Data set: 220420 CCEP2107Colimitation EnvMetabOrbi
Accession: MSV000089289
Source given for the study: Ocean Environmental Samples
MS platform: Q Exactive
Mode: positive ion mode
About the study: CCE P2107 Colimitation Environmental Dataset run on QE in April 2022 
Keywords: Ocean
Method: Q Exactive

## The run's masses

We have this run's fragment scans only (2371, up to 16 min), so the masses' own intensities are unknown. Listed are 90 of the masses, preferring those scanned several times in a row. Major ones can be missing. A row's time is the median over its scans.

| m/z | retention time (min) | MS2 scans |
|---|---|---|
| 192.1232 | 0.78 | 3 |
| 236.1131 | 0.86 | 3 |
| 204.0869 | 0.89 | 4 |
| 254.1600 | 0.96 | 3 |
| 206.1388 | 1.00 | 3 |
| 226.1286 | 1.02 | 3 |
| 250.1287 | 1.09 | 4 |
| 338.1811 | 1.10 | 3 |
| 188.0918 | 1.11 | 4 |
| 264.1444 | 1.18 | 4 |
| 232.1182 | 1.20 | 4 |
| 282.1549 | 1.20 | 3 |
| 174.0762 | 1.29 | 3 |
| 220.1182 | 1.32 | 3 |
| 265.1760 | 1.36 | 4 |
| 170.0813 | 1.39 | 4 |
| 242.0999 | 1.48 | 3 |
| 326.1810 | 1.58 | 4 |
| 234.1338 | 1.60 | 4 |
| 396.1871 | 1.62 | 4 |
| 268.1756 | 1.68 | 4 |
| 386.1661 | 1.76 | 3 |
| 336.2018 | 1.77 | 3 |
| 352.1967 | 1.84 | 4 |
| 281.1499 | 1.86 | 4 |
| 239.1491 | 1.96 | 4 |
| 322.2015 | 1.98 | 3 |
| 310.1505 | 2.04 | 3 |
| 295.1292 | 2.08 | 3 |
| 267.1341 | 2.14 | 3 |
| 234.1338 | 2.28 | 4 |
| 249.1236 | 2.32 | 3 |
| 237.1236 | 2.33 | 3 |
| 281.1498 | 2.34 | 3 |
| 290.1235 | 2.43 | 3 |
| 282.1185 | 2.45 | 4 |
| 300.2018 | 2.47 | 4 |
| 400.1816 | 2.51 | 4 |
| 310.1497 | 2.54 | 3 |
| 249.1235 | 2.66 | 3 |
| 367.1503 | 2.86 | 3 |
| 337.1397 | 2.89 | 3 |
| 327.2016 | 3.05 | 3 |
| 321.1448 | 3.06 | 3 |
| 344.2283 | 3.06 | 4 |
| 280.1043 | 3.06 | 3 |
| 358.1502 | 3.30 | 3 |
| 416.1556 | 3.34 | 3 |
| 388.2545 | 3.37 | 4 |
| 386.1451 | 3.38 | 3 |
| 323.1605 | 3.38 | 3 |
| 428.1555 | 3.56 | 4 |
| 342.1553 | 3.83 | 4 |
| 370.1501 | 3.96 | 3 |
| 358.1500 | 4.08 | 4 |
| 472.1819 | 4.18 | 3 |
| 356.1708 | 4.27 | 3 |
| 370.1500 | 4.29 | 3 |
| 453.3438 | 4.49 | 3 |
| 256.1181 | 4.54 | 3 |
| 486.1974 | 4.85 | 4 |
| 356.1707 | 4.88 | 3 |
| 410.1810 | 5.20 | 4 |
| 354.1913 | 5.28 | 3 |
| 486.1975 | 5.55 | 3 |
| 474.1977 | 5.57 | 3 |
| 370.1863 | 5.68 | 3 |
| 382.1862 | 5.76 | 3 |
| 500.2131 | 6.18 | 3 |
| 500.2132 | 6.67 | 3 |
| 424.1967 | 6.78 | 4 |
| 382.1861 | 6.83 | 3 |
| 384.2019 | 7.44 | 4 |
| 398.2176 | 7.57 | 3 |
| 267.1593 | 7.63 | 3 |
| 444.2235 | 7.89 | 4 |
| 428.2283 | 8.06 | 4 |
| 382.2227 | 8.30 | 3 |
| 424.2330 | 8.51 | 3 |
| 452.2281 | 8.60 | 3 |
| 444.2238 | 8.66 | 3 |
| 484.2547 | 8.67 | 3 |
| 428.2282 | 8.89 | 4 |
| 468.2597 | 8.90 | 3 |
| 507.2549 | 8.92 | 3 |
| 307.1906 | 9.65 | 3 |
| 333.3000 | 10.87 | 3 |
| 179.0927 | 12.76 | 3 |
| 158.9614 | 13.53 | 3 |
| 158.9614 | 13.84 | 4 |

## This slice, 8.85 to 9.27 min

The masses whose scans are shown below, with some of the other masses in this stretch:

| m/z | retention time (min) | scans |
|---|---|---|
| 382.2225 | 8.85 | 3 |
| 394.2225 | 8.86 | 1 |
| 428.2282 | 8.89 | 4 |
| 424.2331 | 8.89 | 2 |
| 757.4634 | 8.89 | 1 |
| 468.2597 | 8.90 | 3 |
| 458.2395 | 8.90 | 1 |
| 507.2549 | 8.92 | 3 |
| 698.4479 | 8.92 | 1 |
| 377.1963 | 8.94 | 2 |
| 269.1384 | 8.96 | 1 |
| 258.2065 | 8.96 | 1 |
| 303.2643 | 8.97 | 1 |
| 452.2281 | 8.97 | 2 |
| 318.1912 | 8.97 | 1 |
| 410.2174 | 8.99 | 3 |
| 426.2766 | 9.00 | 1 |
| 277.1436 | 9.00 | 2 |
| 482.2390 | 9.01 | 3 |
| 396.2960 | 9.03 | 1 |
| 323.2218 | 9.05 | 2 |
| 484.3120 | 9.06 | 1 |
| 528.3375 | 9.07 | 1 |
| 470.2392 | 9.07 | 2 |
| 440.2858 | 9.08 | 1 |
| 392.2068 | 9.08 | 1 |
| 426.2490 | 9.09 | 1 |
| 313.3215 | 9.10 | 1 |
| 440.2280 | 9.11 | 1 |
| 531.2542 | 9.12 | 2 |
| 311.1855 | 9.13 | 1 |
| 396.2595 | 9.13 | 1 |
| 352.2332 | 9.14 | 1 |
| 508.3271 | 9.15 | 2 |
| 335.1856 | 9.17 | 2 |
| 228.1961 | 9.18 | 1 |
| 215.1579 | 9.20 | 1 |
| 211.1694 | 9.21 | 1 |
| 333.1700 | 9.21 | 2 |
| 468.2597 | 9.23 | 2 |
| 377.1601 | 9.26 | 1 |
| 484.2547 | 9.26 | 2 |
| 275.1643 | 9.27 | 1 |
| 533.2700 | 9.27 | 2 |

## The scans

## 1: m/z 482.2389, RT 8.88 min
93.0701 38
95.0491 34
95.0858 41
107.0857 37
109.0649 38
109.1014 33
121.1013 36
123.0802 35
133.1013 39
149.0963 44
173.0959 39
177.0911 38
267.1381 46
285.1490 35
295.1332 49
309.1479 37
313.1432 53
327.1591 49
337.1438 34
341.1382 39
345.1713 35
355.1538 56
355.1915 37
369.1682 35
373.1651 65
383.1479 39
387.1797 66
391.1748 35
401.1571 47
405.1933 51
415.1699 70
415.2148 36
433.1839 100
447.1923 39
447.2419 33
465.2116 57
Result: C24H36NO9+; most likely C24H32O9 as [M+NH4]+. No structure assigned. Confidence 0.96.
Peak formulas, by exact mass:
  m/z 465.2116 C24H33O9+ loss of NH3
  m/z 391.1748 C21H27O7+ loss of C3H9NO2
  m/z 387.1797 C22H27O6+
  m/z 373.1651 C21H25O6+
  m/z 355.1915 C22H27O4+
  m/z 355.1538 C21H23O5+
  m/z 337.1438 C21H21O4+
  m/z 285.1490 C18H21O3+ loss of C6H15NO6
  m/z 177.0911 C11H13O2+
  m/z 173.0959 C12H13O+
  m/z 149.0963 C10H13O+
  m/z 133.1013 C10H13+
  m/z 123.0802 C8H11O+
  m/z 121.1013 C9H13+
  m/z 109.1014 C8H13+
  m/z 109.0649 C7H9O+
  m/z 107.0857 C8H11+
  m/z 95.0858 C7H11+
  m/z 95.0491 C6H7O+
  m/z 93.0701 C7H9+

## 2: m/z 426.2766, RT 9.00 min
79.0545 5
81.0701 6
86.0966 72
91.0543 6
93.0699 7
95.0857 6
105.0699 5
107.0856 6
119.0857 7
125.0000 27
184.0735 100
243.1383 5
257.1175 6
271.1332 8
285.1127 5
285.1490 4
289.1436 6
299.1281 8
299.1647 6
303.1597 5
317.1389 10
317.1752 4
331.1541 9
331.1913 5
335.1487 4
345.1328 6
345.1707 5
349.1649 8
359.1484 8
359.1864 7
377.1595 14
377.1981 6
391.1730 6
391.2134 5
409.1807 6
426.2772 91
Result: Fragments with one fitting formula: 119.0857 C9H11+, 107.0856 C8H11+, 95.0857 C7H11+, 93.0699 C7H9+, 91.0543 C7H7+, 86.0966 C5H12N+, 81.0701 C6H9+, 79.0545 C6H7+.

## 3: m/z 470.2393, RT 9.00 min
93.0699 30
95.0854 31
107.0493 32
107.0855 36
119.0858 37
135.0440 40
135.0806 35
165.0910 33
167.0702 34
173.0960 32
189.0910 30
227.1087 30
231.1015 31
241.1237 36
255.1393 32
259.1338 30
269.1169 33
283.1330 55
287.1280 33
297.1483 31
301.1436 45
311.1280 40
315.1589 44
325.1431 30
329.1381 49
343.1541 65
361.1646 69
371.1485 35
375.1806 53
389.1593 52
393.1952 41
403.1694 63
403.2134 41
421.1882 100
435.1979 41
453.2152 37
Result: C23H36NO9+; most likely C23H32O9 as [M+NH4]+. No structure assigned. Confidence 0.95.
Peak formulas, by exact mass:
  m/z 389.1593 C21H25O7+
  m/z 375.1806 C21H27O6+
  m/z 371.1485 C21H23O6+
  m/z 361.1646 C20H25O6+
  m/z 343.1541 C20H23O5+
  m/z 325.1431 C20H21O4+
  m/z 259.1338 C16H19O3+
  m/z 231.1015 C14H15O3+
  m/z 189.0910 C12H13O2+
  m/z 173.0960 C12H13O+
  m/z 167.0702 C9H11O3+
  m/z 165.0910 C10H13O2+
  m/z 135.0806 C9H11O+
  m/z 135.0440 C8H7O2+
  m/z 119.0858 C9H11+
  m/z 107.0855 C8H11+
  m/z 107.0493 C7H7O+
  m/z 95.0854 C7H11+
  m/z 93.0699 C7H9+

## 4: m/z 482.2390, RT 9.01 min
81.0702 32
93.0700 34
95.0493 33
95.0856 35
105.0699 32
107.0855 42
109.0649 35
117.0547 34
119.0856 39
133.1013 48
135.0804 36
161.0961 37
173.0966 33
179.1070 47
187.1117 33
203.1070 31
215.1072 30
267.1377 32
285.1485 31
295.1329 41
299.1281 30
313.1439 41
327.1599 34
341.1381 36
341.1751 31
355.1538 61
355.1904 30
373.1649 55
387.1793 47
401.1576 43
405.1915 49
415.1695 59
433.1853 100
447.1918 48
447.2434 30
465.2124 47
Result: C24H36NO9+; most likely C24H32O9 as [M+NH4]+. No structure assigned. Confidence 0.87.
Peak formulas, by exact mass:
  m/z 465.2124 C24H33O9+ loss of NH3
  m/z 433.1853 C23H29O8+
  m/z 405.1915 C22H29O7+ loss of C2H7NO2
  m/z 373.1649 C21H25O6+
  m/z 355.1904 C22H27O4+
  m/z 355.1538 C21H23O5+
  m/z 341.1751 C21H25O4+
  m/z 285.1485 C18H21O3+ loss of C6H15NO6
  m/z 215.1072 C14H15O2+
  m/z 203.1070 C13H15O2+
  m/z 187.1117 C13H15O+
  m/z 179.1070 C11H15O2+
  m/z 173.0966 C12H13O+
  m/z 161.0961 C11H13O+
  m/z 135.0804 C9H11O+
  m/z 133.1013 C10H13+
  m/z 119.0856 C9H11+
  m/z 117.0547 C5H9O3+
  m/z 109.0649 C7H9O+
  m/z 107.0855 C8H11+
  m/z 105.0699 C8H9+
  m/z 95.0856 C7H11+
  m/z 95.0493 C6H7O+
  m/z 93.0700 C7H9+
  m/z 81.0702 C6H9+

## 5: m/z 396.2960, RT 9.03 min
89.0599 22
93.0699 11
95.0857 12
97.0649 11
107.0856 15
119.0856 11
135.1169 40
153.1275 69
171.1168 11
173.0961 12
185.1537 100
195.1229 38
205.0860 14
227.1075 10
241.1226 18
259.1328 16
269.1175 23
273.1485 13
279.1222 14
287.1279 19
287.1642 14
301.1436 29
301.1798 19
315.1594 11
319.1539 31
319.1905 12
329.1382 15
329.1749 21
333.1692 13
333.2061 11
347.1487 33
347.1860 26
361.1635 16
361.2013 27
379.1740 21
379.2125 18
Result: Fragments with one fitting formula: 171.1168 C13H15+, 153.1275 C10H17O+, 135.1169 C10H15+, 119.0856 C9H11+, 107.0856 C8H11+, 97.0649 C6H9O+, 95.0857 C7H11+, 93.0699 C7H9+, 89.0599 C4H9O2+. Possible markers: 89.0599 (polyethylene glycol unit).

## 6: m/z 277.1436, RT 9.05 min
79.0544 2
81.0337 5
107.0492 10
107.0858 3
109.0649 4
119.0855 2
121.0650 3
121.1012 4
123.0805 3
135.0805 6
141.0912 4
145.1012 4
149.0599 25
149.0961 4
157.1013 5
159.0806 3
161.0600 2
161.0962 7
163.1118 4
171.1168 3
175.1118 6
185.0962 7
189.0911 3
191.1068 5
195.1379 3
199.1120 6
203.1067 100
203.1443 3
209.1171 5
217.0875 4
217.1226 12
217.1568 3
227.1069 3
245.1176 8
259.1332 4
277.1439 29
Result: Composition C16H21O4+; not identified further. Confidence 1.00.
Peak formulas, by exact mass:
  m/z 277.1439 precursor
  m/z 259.1332 C16H19O3+ loss of H2O
  m/z 245.1176 C15H17O3+ loss of CH4O
  m/z 217.1226 C14H17O2+ loss of C2H4O2
  m/z 209.1171 C12H17O3+ loss of C4H4O
  m/z 203.1067 C13H15O2+ loss of C3H6O2
  m/z 199.1120 C14H15O+ loss of C2H6O3
  m/z 191.1068 C12H15O2+ loss of C4H6O2
  m/z 185.0962 C13H13O+ loss of C3H8O3
  m/z 175.1118 C12H15O+ loss of C4H6O3
  m/z 161.0962 C11H13O+ loss of C5H8O3
  m/z 157.1013 C12H13+ loss of C4H8O4
  m/z 149.0961 C10H13O+ loss of C6H8O3
  m/z 149.0599 C9H9O2+ loss of C7H12O2
  m/z 141.0912 C8H13O2+ loss of C8H8O2
  m/z 135.0805 C9H11O+ loss of C7H10O3
  m/z 107.0492 C7H7O+ loss of C9H14O3
  m/z 81.0337 C5H5O+ loss of C11H16O3

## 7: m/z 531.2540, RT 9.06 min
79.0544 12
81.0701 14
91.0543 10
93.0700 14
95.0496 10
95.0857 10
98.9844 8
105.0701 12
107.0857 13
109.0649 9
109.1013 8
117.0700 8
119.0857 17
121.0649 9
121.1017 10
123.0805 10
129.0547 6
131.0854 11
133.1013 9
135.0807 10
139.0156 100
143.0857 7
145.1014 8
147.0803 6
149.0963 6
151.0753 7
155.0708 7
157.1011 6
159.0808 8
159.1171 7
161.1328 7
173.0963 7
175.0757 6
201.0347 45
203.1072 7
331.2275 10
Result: Fragments with one fitting formula: 161.1328 C12H17+, 159.1171 C12H15+, 157.1011 C12H13+, 155.0708 C8H11O3+, 149.0963 C10H13O+, 147.0803 C10H11O+, 145.1014 C11H13+, 143.0857 C11H11+, 135.0807 C9H11O+, 133.1013 C10H13+, 131.0854 C10H11+, 129.0547 C6H9O3+, 123.0805 C8H11O+, 121.1017 C9H13+, 121.0649 C8H9O+, 119.0857 C9H11+, 117.0700 C9H9+, 109.1013 C8H13+, 109.0649 C7H9O+, 107.0857 C8H11+, 105.0701 C8H9+, 95.0857 C7H11+, 95.0496 C6H7O+, 93.0700 C7H9+, 91.0543 C7H7+, 81.0701 C6H9+, 79.0544 C6H7+. Ranked ion formulas (unconfirmed): C26H44O7PS+ 0.08.

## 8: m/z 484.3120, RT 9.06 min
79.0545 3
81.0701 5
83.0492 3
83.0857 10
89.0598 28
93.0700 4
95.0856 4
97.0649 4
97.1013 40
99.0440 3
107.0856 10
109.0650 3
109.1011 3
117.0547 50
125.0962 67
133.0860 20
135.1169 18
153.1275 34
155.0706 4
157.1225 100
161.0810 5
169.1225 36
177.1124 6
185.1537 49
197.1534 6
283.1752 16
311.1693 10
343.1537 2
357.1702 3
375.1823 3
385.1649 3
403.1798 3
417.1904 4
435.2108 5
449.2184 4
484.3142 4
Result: C22H46NO10+; most likely C22H42O10 as [M+NH4]+. No structure assigned. Confidence 0.87.
Peak formulas, by exact mass:
  m/z 484.3142 precursor
  m/z 283.1752 C12H27O7+
  m/z 197.1534 C12H21O2+
  m/z 185.1537 C11H21O2+
  m/z 177.1124 C8H17O4+
  m/z 169.1225 C10H17O2+
  m/z 161.0810 C7H13O4+
  m/z 157.1225 C9H17O2+
  m/z 153.1275 C10H17O+
  m/z 135.1169 C10H15+
  m/z 133.0860 C6H13O3+
  m/z 125.0962 C8H13O+
  m/z 117.0547 C5H9O3+
  m/z 107.0856 C8H11+
  m/z 97.1013 C7H13+
  m/z 93.0700 C7H9+
  m/z 89.0598 C4H9O2+
  m/z 83.0857 C6H11+
  m/z 81.0701 C6H9+

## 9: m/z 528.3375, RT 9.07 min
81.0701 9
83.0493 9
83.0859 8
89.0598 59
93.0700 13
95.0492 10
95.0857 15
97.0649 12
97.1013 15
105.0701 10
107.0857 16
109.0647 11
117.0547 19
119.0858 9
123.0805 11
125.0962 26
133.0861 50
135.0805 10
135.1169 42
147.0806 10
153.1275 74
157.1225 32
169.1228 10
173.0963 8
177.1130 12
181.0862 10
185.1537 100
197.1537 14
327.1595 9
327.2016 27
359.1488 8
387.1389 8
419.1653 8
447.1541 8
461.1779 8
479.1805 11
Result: C24H50NO11+; most likely C24H46O11 as [M+NH4]+. No structure assigned. Confidence 0.89.
Peak formulas, by exact mass:
  m/z 327.2016 C14H31O8+
  m/z 197.1537 C12H21O2+
  m/z 185.1537 C11H21O2+
  m/z 181.0862 C10H13O3+
  m/z 177.1130 C8H17O4+
  m/z 173.0963 C12H13O+
  m/z 169.1228 C10H17O2+
  m/z 157.1225 C9H17O2+
  m/z 153.1275 C10H17O+
  m/z 147.0806 C10H11O+
  m/z 135.1169 C10H15+
  m/z 135.0805 C9H11O+
  m/z 133.0861 C6H13O3+
  m/z 125.0962 C8H13O+
  m/z 123.0805 C8H11O+
  m/z 119.0858 C9H11+
  m/z 117.0547 C5H9O3+
  m/z 109.0647 C7H9O+
  m/z 107.0857 C8H11+
  m/z 105.0701 C8H9+
  m/z 97.1013 C7H13+
  m/z 97.0649 C6H9O+
  m/z 95.0857 C7H11+
  m/z 95.0492 C6H7O+
  m/z 93.0700 C7H9+
  m/z 89.0598 C4H9O2+
  m/z 83.0859 C6H11+
  m/z 83.0493 C5H7O+
  m/z 81.0701 C6H9+

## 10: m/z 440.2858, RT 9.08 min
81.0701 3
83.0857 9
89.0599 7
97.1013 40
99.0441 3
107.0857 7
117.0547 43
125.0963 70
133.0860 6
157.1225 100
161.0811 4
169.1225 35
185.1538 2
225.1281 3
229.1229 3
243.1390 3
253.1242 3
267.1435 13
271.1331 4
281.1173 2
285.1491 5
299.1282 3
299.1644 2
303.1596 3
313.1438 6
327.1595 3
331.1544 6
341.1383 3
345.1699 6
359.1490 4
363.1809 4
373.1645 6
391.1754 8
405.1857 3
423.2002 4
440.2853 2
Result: C20H42NO9+; most likely C20H38O9 as [M+NH4]+. No structure assigned. Confidence 0.98.
Peak formulas, by exact mass:
  m/z 440.2853 precursor
  m/z 267.1435 C11H23O7+ loss of C9H19NO2
  m/z 169.1225 C10H17O2+
  m/z 161.0811 C7H13O4+
  m/z 157.1225 C9H17O2+
  m/z 133.0860 C6H13O3+
  m/z 125.0963 C8H13O+
  m/z 117.0547 C5H9O3+
  m/z 107.0857 C8H11+
  m/z 97.1013 C7H13+
  m/z 89.0599 C4H9O2+
  m/z 83.0857 C6H11+

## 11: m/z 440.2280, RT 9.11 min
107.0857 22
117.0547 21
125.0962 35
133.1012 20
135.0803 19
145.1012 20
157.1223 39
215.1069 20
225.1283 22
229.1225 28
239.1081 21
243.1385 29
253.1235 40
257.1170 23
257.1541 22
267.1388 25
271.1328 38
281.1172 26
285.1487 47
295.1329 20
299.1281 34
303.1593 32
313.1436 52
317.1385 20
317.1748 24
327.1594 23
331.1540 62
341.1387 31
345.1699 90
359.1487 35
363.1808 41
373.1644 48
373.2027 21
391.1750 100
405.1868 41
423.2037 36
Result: C22H34NO8+; most likely C22H30O8 as [M+NH4]+. No structure assigned. Confidence 0.97.
Peak formulas, by exact mass:
  m/z 391.1750 C21H27O7+
  m/z 373.1644 C21H25O6+
  m/z 363.1808 C20H27O6+ loss of C2H7NO2
  m/z 359.1487 C20H23O6+
  m/z 345.1699 C20H25O5+
  m/z 341.1387 C20H21O5+
  m/z 331.1540 C19H23O5+
  m/z 327.1594 C20H23O4+
  m/z 317.1748 C19H25O4+ loss of C3H9NO4
  m/z 313.1436 C19H21O4+
  m/z 303.1593 C18H23O4+ loss of C4H11NO4
  m/z 295.1329 C19H19O3+
  m/z 257.1541 C17H21O2+ loss of C5H13NO6
  m/z 243.1385 C16H19O2+ loss of C6H15NO6
  m/z 229.1225 C15H17O2+
  m/z 225.1283 C16H17O+
  m/z 215.1069 C14H15O2+
  m/z 157.1223 C9H17O2+
  m/z 145.1012 C11H13+
  m/z 135.0803 C9H11O+
  m/z 133.1012 C10H13+
  m/z 125.0962 C8H13O+
  m/z 117.0547 C5H9O3+
  m/z 107.0857 C8H11+

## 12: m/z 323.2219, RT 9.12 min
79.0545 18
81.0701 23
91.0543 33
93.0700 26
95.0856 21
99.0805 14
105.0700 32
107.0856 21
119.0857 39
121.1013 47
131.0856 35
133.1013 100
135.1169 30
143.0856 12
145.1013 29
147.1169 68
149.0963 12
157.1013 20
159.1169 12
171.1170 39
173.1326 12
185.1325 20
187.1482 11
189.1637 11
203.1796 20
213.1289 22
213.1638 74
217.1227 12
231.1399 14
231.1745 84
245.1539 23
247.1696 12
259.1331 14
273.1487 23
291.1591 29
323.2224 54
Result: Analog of Dehydroepiandrosterone (CC12CCC3C(CC=C4CC(O)CCC43C)C1CCC2=O); mass difference +34.0055, +H2O2. That gives C19H30O4 ([M+H]+). The formula is firmer than the structure.
Peak formulas, by exact mass:
  m/z 323.2224 precursor
  m/z 247.1696 C16H23O2+ loss of C3H8O2
  m/z 245.1539 C16H21O2+
  m/z 231.1745 C16H23O+ loss of C3H8O3
  m/z 213.1638 C16H21+
  m/z 187.1482 C14H19+ loss of C5H12O4
  m/z 173.1326 C13H17+ loss of C6H14O4
  m/z 171.1170 C13H15+
  m/z 159.1169 C12H15+ loss of C7H16O4
  m/z 157.1013 C12H13+
  m/z 147.1169 C11H15+ loss of C8H16O4
  m/z 145.1013 C11H13+ loss of C8H18O4
  m/z 143.0856 C11H11+
  m/z 135.1169 C10H15+ loss of C9H16O4
  m/z 133.1013 C10H13+ loss of C9H18O4
  m/z 131.0856 C10H11+ loss of C9H20O4
  m/z 121.1013 C9H13+
  m/z 119.0857 C9H11+
  m/z 107.0856 C8H11+
  m/z 105.0700 C8H9+
  m/z 95.0856 C7H11+
  m/z 93.0700 C7H9+
  m/z 91.0543 C7H7+
  m/z 81.0701 C6H9+
  m/z 79.0545 C6H7+

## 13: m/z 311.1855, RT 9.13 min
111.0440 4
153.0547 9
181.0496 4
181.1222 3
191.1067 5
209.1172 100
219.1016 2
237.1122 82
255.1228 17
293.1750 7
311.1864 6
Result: C17H27O5+; most likely C17H26O5 as [M+H]+. No structure assigned. Confidence 0.83.
Peak formulas, by exact mass:
  m/z 311.1864 precursor
  m/z 293.1750 C17H25O4+ loss of H2O
  m/z 255.1228 C13H19O5+ loss of C4H8
  m/z 237.1122 C13H17O4+ loss of C4H10O
  m/z 209.1172 C12H17O3+ loss of C5H10O2
  m/z 191.1067 C12H15O2+ loss of C5H12O3
  m/z 181.0496 C9H9O4+ loss of C8H18O
  m/z 153.0547 C8H9O3+ loss of C9H18O2

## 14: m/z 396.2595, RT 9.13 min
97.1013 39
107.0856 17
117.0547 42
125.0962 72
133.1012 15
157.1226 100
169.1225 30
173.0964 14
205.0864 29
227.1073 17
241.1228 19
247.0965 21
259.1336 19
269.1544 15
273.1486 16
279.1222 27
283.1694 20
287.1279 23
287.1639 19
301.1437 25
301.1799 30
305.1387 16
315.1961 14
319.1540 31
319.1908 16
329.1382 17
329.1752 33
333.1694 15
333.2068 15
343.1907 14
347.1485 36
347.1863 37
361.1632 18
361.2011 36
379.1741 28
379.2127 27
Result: C18H38NO8+; most likely C18H34O8 as [M+NH4]+. No structure assigned. Some main peaks are unassigned, so the spectrum may be mixed.

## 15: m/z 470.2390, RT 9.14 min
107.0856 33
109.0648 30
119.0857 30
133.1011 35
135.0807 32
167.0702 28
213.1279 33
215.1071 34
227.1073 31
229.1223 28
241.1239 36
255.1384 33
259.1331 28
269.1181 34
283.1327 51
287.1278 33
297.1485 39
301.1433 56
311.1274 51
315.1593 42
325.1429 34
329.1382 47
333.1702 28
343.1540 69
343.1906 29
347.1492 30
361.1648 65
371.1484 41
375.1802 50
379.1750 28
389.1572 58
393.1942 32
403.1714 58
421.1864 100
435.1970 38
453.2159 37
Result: C23H36NO9+; most likely C23H32O9 as [M+NH4]+. No structure assigned. Confidence 0.97.
Peak formulas, by exact mass:
  m/z 421.1864 C22H29O8+
  m/z 379.1750 C20H27O7+ loss of C3H9NO2
  m/z 375.1802 C21H27O6+
  m/z 371.1484 C21H23O6+
  m/z 361.1648 C20H25O6+
  m/z 343.1906 C21H27O4+
  m/z 343.1540 C20H23O5+
  m/z 333.1702 C19H25O5+ loss of C4H11NO4
  m/z 325.1429 C20H21O4+
  m/z 259.1331 C16H19O3+
  m/z 255.1384 C17H19O2+
  m/z 229.1223 C15H17O2+
  m/z 227.1073 C15H15O2+
  m/z 215.1071 C14H15O2+
  m/z 213.1279 C15H17O+
  m/z 167.0702 C9H11O3+
  m/z 135.0807 C9H11O+
  m/z 133.1011 C10H13+
  m/z 119.0857 C9H11+
  m/z 109.0648 C7H9O+
  m/z 107.0856 C8H11+

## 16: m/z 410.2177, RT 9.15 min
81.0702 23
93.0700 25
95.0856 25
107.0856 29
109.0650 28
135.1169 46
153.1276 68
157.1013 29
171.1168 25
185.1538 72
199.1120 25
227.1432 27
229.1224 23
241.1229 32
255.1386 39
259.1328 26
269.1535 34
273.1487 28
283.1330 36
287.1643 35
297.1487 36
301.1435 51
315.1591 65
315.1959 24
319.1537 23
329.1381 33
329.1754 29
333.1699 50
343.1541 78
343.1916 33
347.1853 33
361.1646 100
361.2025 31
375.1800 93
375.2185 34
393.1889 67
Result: C21H32NO7+; most likely C21H28O7 as [M+NH4]+. No structure assigned. Confidence 0.96.
Peak formulas, by exact mass:
  m/z 375.1800 C21H27O6+ loss of H2O + NH3
  m/z 361.1646 C20H25O6+
  m/z 347.1853 C20H27O5+ loss of CH5NO2
  m/z 343.1541 C20H23O5+
  m/z 333.1699 C19H25O5+ loss of C2H7NO2
  m/z 329.1754 C20H25O4+
  m/z 329.1381 C19H21O5+
  m/z 319.1537 C18H23O5+ loss of C3H9NO2
  m/z 315.1959 C20H27O3+ loss of CH5NO4
  m/z 315.1591 C19H23O4+
  m/z 301.1435 C18H21O4+
  m/z 297.1487 C19H21O3+
  m/z 287.1643 C18H23O3+ loss of C3H9NO4
  m/z 283.1330 C18H19O3+
  m/z 273.1487 C17H21O3+ loss of C4H11NO4
  m/z 269.1535 C18H21O2+
  m/z 259.1328 C16H19O3+ loss of C5H13NO4
  m/z 229.1224 C15H17O2+ loss of C6H15NO5
  m/z 227.1432 C16H19O+ loss of C5H13NO6
  m/z 199.1120 C14H15O+
  m/z 185.1538 C11H21O2+
  m/z 171.1168 C13H15+
  m/z 157.1013 C12H13+
  m/z 153.1276 C10H17O+
  m/z 135.1169 C10H15+
  m/z 109.0650 C7H9O+
  m/z 107.0856 C8H11+
  m/z 95.0856 C7H11+
  m/z 93.0700 C7H9+
  m/z 81.0702 C6H9+

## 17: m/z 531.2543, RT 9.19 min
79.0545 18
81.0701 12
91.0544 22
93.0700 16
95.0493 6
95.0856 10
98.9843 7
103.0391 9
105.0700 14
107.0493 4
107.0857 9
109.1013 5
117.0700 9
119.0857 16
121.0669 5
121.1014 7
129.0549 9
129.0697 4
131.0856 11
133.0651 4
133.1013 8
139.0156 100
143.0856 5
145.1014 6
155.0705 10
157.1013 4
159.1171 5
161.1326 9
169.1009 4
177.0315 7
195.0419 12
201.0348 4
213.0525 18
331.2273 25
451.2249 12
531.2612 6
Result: Fragments with one fitting formula: 161.1326 C12H17+, 159.1171 C12H15+, 155.0705 C8H11O3+, 145.1014 C11H13+, 133.1013 C10H13+, 131.0856 C10H11+, 129.0549 C6H9O3+, 121.1014 C9H13+, 119.0857 C9H11+, 117.0700 C9H9+, 109.1013 C8H13+, 107.0857 C8H11+, 105.0700 C8H9+, 103.0391 C4H7O3+, 95.0856 C7H11+, 95.0493 C6H7O+, 93.0700 C7H9+, 91.0544 C7H7+, 81.0701 C6H9+, 79.0545 C6H7+. Possible markers: 91.0544 (benzyl or tropylium). Ranked ion formulas (unconfirmed): C26H44O7PS+ 0.10.

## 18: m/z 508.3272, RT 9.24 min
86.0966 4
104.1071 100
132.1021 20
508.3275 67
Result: [M+H]+ of C28H45NO7; probably CCC=CCC=CCC=CCC=CCC=CCC(=O)OCC(O)COC(OCC[N+](C)(C)C)C(=O)[O-] or a near isomer. Confidence 0.71.
Peak formulas, by exact mass:
  m/z 508.3275 precursor
  m/z 132.1021 C6H14NO2+
  m/z 104.1071 C5H14NO+

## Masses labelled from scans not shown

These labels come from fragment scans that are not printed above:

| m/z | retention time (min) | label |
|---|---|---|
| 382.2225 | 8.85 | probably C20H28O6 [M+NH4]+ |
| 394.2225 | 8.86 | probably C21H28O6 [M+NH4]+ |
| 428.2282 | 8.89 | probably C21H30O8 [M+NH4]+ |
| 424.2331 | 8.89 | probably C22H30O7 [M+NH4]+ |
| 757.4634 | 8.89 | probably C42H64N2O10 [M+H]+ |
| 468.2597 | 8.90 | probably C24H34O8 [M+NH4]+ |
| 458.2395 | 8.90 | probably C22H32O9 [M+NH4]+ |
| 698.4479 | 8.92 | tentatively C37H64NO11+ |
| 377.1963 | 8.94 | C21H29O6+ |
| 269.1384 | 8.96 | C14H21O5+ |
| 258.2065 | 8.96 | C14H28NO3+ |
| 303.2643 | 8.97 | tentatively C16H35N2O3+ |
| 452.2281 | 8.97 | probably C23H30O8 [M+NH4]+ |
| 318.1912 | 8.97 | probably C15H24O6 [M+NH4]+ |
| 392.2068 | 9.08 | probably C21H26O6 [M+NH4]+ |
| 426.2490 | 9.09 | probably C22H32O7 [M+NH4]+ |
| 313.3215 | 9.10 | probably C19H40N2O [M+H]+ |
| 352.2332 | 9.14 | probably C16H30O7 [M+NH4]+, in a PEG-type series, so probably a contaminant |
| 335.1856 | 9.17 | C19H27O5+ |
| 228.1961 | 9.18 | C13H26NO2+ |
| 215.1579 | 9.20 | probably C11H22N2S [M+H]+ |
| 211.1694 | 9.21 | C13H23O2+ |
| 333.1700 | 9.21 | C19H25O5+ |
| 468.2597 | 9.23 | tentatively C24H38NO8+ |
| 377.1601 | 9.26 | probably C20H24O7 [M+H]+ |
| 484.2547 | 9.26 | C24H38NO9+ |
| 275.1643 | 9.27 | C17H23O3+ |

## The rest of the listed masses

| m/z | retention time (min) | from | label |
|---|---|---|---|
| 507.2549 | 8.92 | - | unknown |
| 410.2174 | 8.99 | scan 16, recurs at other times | probably C21H28O7 [M+NH4]+ (perhaps background, or a peak's tail) |
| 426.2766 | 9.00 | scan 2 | unknown |
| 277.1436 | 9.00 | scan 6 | C16H21O4+ |
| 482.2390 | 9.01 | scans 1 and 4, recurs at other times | probably C24H32O9 [M+NH4]+ (perhaps background, or a peak's tail) |
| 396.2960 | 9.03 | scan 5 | unknown |
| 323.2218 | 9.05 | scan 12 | probably C19H30O4 [M+H]+ |
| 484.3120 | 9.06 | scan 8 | probably C22H42O10 [M+NH4]+, in a PEG-type series, so probably a contaminant |
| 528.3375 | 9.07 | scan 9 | probably C24H46O11 [M+NH4]+, in a PEG-type series, so probably a contaminant |
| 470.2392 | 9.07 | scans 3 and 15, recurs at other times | probably C23H32O9 [M+NH4]+ (perhaps background, or a peak's tail) |
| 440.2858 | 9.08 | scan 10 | probably C20H38O9 [M+NH4]+, in a PEG-type series, so probably a contaminant |
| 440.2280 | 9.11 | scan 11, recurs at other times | probably C22H30O8 [M+NH4]+ (perhaps background, or a peak's tail) |
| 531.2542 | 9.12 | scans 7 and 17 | unknown |
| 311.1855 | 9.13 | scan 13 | probably C17H26O5 [M+H]+ |
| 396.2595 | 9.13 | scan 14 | probably C18H34O8 [M+NH4]+ (the spectrum may be mixed), in a PEG-type series, so probably a contaminant |
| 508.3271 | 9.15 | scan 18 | likely CCC=CCC=CCC=CCC=CCC=CCC(=O)OCC(O)COC(OCC[N+](C)(C)C)C(=O)[O-] or an isomer, C28H45NO7 [M+H]+ |
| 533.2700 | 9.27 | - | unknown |